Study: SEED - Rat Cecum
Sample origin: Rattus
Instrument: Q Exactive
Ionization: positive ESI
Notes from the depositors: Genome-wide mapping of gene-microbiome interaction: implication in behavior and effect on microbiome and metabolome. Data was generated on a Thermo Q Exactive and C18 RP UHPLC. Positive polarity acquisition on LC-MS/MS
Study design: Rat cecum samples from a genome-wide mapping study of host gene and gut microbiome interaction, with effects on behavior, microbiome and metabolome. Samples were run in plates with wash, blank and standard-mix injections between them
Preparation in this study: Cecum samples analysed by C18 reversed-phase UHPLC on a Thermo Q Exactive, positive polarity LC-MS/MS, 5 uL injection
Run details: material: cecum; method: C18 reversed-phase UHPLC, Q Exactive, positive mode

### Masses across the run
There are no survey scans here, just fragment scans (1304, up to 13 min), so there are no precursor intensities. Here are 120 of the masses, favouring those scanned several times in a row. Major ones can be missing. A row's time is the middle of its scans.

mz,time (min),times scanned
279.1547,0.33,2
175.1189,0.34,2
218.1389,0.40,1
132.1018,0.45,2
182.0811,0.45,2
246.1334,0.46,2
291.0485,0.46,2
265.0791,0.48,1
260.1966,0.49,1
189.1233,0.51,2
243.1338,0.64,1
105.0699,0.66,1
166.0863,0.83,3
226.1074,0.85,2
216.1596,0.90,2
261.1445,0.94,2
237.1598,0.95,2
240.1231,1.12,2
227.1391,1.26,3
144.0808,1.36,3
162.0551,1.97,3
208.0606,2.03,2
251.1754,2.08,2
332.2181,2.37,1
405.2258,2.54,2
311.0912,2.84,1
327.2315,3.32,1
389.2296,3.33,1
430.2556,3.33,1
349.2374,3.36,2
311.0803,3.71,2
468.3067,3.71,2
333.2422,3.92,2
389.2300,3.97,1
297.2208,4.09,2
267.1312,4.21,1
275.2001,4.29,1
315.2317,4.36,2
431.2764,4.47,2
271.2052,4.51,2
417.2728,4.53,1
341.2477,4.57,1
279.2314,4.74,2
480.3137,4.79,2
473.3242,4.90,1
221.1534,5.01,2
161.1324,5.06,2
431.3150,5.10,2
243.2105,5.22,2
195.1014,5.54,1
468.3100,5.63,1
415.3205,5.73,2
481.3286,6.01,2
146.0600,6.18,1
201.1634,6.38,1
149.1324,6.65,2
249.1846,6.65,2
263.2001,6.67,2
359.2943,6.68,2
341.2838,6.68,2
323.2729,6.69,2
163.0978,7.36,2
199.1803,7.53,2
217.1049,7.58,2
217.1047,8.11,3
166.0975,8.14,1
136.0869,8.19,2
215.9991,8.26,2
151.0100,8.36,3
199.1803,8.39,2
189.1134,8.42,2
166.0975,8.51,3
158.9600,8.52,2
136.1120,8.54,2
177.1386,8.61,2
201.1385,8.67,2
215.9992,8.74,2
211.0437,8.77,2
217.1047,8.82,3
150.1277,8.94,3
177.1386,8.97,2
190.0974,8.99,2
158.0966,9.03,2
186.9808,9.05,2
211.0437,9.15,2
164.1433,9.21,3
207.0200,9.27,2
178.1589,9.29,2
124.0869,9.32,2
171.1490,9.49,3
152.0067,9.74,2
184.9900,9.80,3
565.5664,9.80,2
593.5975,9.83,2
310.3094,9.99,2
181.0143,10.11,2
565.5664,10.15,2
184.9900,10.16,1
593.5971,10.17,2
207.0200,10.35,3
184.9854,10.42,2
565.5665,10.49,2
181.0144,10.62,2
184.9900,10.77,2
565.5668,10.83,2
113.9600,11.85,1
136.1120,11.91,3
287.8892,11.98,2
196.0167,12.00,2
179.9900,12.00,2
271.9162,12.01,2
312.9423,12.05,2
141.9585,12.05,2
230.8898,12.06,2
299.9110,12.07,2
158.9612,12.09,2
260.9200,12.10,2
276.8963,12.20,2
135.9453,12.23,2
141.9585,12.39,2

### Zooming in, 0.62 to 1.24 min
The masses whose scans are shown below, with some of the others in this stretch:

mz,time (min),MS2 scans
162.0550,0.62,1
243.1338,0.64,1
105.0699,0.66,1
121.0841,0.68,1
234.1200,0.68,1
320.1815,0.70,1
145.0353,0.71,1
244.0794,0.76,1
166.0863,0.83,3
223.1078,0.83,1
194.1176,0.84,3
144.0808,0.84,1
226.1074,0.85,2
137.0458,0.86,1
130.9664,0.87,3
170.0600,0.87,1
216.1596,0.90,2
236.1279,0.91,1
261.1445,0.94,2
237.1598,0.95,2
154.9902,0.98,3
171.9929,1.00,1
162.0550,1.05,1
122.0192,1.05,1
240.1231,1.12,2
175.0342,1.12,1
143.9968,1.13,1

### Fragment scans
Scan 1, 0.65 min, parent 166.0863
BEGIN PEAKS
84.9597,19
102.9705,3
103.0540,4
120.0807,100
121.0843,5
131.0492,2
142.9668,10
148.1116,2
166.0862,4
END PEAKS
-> C9H12NO2+; most likely C9H11NO2 as [M+H]+. No structure assigned. A better scan would help confirm this. Estimated probability 0.74.
Peaks: 103.0540 C8H7+; 120.0807 C8H10N+; 166.0862 precursor
Candidates for C9H11NO2 [M+H]+, with the chance of each: Phenylalanine, NC(Cc1ccccc1)C(=O)O, p=0.29; none of these, p=0.71

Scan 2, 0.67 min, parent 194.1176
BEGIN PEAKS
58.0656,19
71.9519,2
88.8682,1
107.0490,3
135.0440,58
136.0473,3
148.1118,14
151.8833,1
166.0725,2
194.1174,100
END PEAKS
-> Tentatively (4-carboxyphenyl)methyl-trimethylazanium, C[N+](C)(C)Cc1ccc(C(=O)O)cc1 (C11H16NO2, [M]+). Estimated probability 0.56.
Peaks: 58.0656 C3H8N+; 107.0490 C7H7O+; 135.0440 C8H7O2+; 148.1118 C10H14N+; 194.1174 precursor
Candidates for C11H16NO2 [M]+, with the chance of each: (4-carboxyphenyl)methyl-trimethylazanium, C[N+](C)(C)Cc1ccc(C(=O)O)cc1, p=0.56; (3-carboxyphenyl)methyl-trimethylazanium, C[N+](C)(C)Cc1cccc(C(=O)O)c1, p=0.06; none of these, p=0.38

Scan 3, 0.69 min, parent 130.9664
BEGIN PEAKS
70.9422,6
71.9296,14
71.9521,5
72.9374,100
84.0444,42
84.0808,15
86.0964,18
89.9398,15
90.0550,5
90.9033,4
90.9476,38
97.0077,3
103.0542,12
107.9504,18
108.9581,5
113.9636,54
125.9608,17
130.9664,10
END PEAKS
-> Reads as iron adduct ion (FeC2H5NO2+). Estimated probability 0.97.

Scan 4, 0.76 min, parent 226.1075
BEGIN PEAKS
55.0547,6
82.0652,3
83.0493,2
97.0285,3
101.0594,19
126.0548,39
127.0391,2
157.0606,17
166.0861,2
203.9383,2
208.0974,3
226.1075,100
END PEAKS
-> Best ion formula, uncertain: C11H16NO4+. Estimated probability 0.63.
Peaks: 55.0547 C4H7+; 82.0652 C5H8N+; 83.0493 C5H7O+; 97.0285 C5H5O2+; 101.0594 C5H9O2+; 126.0548 C6H8NO2+; 127.0391 C6H7O3+; 166.0861 C9H12NO2+; 208.0974 C11H14NO3+; 226.1075 precursor
Candidates for C11H15NO4 [M+H]+, with the chance of each: 5-(3-hydroxy-2-methyl-4-oxo-1-pyridinyl)pentanoic acid, Cc1c(O)c(=O)ccn1CCCCC(=O)O, p=0.35; none of these, p=0.65

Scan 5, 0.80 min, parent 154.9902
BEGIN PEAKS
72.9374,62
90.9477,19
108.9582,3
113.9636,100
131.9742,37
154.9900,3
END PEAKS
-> Reads as inorganic or metal-containing ion. Estimated probability 0.80.

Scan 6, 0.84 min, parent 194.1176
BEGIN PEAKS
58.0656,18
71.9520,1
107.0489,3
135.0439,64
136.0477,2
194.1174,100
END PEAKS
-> Tentatively (4-carboxyphenyl)methyl-trimethylazanium, C[N+](C)(C)Cc1ccc(C(=O)O)cc1 (C11H16NO2, [M]+). Estimated probability 0.58.
Peaks: 58.0656 C3H8N+; 107.0489 C7H7O+; 135.0439 C8H7O2+; 194.1174 precursor
Candidates for C11H16NO2 [M]+, with the chance of each: (4-carboxyphenyl)methyl-trimethylazanium, C[N+](C)(C)Cc1ccc(C(=O)O)cc1, p=0.58; (3-carboxyphenyl)methyl-trimethylazanium, C[N+](C)(C)Cc1cccc(C(=O)O)c1, p=0.06; none of these, p=0.36

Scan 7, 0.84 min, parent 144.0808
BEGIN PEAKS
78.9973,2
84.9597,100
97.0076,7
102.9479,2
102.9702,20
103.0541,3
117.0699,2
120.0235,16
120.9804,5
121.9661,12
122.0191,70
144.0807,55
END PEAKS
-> Best ion formula, uncertain: C10H10N+. May be an in-source fragment. Some main peaks are unassigned, so the spectrum may be mixed.

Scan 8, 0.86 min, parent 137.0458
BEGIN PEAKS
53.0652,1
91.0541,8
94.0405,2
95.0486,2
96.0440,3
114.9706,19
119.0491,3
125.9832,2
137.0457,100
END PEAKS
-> Composition C5H5N4O+; not identified further. A better scan would help confirm this.

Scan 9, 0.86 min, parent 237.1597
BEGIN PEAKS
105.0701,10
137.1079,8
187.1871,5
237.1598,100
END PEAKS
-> C13H21N2O2+; most likely C13H20N2O2 as [M+H]+. No structure assigned. Estimated probability 0.72.
Peaks: 105.0701 C8H9+; 137.1079 C8H13N2+; 237.1598 precursor
Candidates for C13H20N2O2 [M+H]+, with the chance of each: tert-butyl N-[(3-methylphenyl)methylamino]carbamate, Cc1cccc(CNNC(=O)OC(C)(C)C)c1, p=0.10; none of these, p=0.90

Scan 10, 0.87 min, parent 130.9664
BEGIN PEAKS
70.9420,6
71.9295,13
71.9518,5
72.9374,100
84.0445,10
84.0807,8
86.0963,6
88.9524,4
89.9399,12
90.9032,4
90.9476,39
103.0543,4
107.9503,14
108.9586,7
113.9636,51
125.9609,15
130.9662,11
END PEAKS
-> Reads as inorganic or metal-containing ion. Estimated probability 0.80.

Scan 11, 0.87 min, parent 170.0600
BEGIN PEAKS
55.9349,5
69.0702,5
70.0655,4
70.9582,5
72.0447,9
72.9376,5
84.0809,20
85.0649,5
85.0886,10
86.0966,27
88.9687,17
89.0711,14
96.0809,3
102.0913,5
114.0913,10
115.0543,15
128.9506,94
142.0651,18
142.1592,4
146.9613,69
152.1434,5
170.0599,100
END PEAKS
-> Composition C11H8NO+; not identified further. A better scan would help confirm this. Some main peaks are unassigned, so the spectrum may be mixed.

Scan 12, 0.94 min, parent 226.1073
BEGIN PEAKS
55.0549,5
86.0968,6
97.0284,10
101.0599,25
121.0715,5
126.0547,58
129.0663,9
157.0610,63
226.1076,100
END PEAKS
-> Best ion formula, uncertain: C11H16NO4+. Estimated probability 0.63.
Peaks: 55.0549 C4H7+; 86.0968 C5H12N+; 97.0284 C5H5O2+; 101.0599 C5H9O2+; 126.0547 C6H8NO2+; 226.1076 precursor
Candidates for C11H15NO4 [M+H]+, with the chance of each: 5-(3-hydroxy-2-methyl-4-oxo-1-pyridinyl)pentanoic acid, Cc1c(O)c(=O)ccn1CCCCC(=O)O, p=0.35; none of these, p=0.65

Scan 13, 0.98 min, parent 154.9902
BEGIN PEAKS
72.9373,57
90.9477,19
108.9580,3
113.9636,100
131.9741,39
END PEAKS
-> Reads as inorganic or metal-containing ion. Estimated probability 0.80.

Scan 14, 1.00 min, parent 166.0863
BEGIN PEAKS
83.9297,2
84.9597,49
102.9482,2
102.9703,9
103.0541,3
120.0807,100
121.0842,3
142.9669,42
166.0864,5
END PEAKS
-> [M+H]+ of C9H11NO2, probably Phenylalanine, NC(Cc1ccccc1)C(=O)O. Estimated probability 0.86. Class: Carboxylic acids and derivatives.
Peaks: 120.0807 C8H10N+ phenylalanine immonium; 166.0864 precursor
Candidates for C9H11NO2 [M+H]+, with the chance of each: Phenylalanine, NC(Cc1ccccc1)C(=O)O, p=0.86; none of these, p=0.14

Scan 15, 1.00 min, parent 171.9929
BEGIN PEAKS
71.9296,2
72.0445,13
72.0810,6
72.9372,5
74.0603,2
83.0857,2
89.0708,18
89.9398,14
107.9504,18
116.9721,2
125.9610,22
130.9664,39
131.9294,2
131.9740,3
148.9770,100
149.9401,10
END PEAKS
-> Reads as inorganic or metal-containing ion. Estimated probability 0.80.

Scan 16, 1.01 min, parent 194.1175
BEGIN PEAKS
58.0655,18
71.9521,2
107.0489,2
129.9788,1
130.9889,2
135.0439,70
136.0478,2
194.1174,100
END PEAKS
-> Tentatively (4-carboxyphenyl)methyl-trimethylazanium, C[N+](C)(C)Cc1ccc(C(=O)O)cc1 (C11H16NO2, [M]+). Estimated probability 0.58.
Peaks: 58.0655 C3H8N+; 135.0439 C8H7O2+; 194.1174 precursor
Candidates for C11H16NO2 [M]+, with the chance of each: (4-carboxyphenyl)methyl-trimethylazanium, C[N+](C)(C)Cc1ccc(C(=O)O)cc1, p=0.58; (3-carboxyphenyl)methyl-trimethylazanium, C[N+](C)(C)Cc1cccc(C(=O)O)c1, p=0.06; none of these, p=0.36

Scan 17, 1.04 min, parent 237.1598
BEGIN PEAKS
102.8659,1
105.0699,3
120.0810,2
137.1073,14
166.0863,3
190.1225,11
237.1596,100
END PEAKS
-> Best ion formula, uncertain: C13H21N2O2+. Estimated probability 0.70.
Peaks: 105.0699 C8H9+; 120.0810 C8H10N+; 137.1073 C8H13N2+; 166.0863 C9H12NO2+; 190.1225 C12H16NO+; 237.1596 precursor

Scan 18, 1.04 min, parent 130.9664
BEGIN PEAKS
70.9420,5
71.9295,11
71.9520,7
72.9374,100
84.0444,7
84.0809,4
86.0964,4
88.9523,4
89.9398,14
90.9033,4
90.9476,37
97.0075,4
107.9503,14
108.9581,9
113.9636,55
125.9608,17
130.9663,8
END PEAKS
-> Reads as inorganic or metal-containing ion. Estimated probability 0.80.

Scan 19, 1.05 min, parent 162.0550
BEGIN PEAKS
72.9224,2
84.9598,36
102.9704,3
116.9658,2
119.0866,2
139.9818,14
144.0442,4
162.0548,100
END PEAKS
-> Reads as metal adduct ion. Estimated probability 0.53.

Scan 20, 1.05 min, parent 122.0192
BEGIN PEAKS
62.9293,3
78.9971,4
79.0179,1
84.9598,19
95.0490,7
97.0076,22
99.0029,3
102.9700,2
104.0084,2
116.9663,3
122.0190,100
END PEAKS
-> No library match. No confident formula. Losses from the precursor: H2O to 104.0084.

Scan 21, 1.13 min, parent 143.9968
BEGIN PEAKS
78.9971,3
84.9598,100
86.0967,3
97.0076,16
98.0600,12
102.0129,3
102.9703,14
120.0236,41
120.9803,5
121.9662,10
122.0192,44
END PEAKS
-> Reads as inorganic or metal-containing ion. A better scan would help confirm this. Estimated probability 0.78.

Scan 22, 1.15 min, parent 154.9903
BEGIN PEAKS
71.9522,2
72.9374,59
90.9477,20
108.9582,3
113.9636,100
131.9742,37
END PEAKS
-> Reads as inorganic or metal-containing ion. Estimated probability 0.80.

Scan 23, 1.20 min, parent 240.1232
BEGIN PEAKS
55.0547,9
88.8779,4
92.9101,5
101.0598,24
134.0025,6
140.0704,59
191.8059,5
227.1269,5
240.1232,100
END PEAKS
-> Best ion formula, uncertain: C12H18NO4+. Estimated probability 0.58.
Peaks: 55.0547 C4H7+; 101.0598 C5H9O2+; 140.0704 C7H10NO2+; 240.1232 precursor

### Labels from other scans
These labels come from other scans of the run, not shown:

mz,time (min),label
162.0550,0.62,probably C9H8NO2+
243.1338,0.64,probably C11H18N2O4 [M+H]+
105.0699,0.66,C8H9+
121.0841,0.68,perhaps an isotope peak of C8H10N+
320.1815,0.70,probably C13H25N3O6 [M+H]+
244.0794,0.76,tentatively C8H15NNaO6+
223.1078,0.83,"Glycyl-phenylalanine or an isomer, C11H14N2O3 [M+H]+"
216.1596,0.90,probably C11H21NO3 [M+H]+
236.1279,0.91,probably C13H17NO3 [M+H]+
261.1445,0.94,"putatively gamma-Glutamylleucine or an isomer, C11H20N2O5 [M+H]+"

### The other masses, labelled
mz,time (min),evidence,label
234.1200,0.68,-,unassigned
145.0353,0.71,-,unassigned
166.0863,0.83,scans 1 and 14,"likely Phenylalanine, C9H11NO2 [M+H]+"
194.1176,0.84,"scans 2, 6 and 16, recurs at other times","tentatively (4-carboxyphenyl)methyl-trimethylazanium, C11H16NO2 [M]+, usually a lab contaminant (perhaps background, or a peak's tail)"
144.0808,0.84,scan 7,tentatively C10H10N+ (the spectrum may be mixed)
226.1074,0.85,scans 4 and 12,tentatively C11H16NO4+
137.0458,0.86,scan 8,probably C5H5N4O+
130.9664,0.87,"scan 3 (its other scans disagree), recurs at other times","probably an iron adduct ion (perhaps background, or a peak's tail)"
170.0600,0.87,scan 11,probably C11H8NO+ (the spectrum may be mixed)
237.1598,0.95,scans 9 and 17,probably C13H20N2O2 [M+H]+
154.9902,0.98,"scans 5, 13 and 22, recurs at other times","probably an inorganic or metal-containing ion (perhaps background, or a peak's tail)"
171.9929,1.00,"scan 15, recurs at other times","probably an inorganic or metal-containing ion (perhaps background, or a peak's tail)"
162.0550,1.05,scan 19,probably a metal adduct ion
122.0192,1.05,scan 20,unassigned
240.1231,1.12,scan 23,tentatively C12H18NO4+
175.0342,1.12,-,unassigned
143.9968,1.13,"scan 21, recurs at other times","probably an inorganic or metal-containing ion (perhaps background, or a peak's tail)"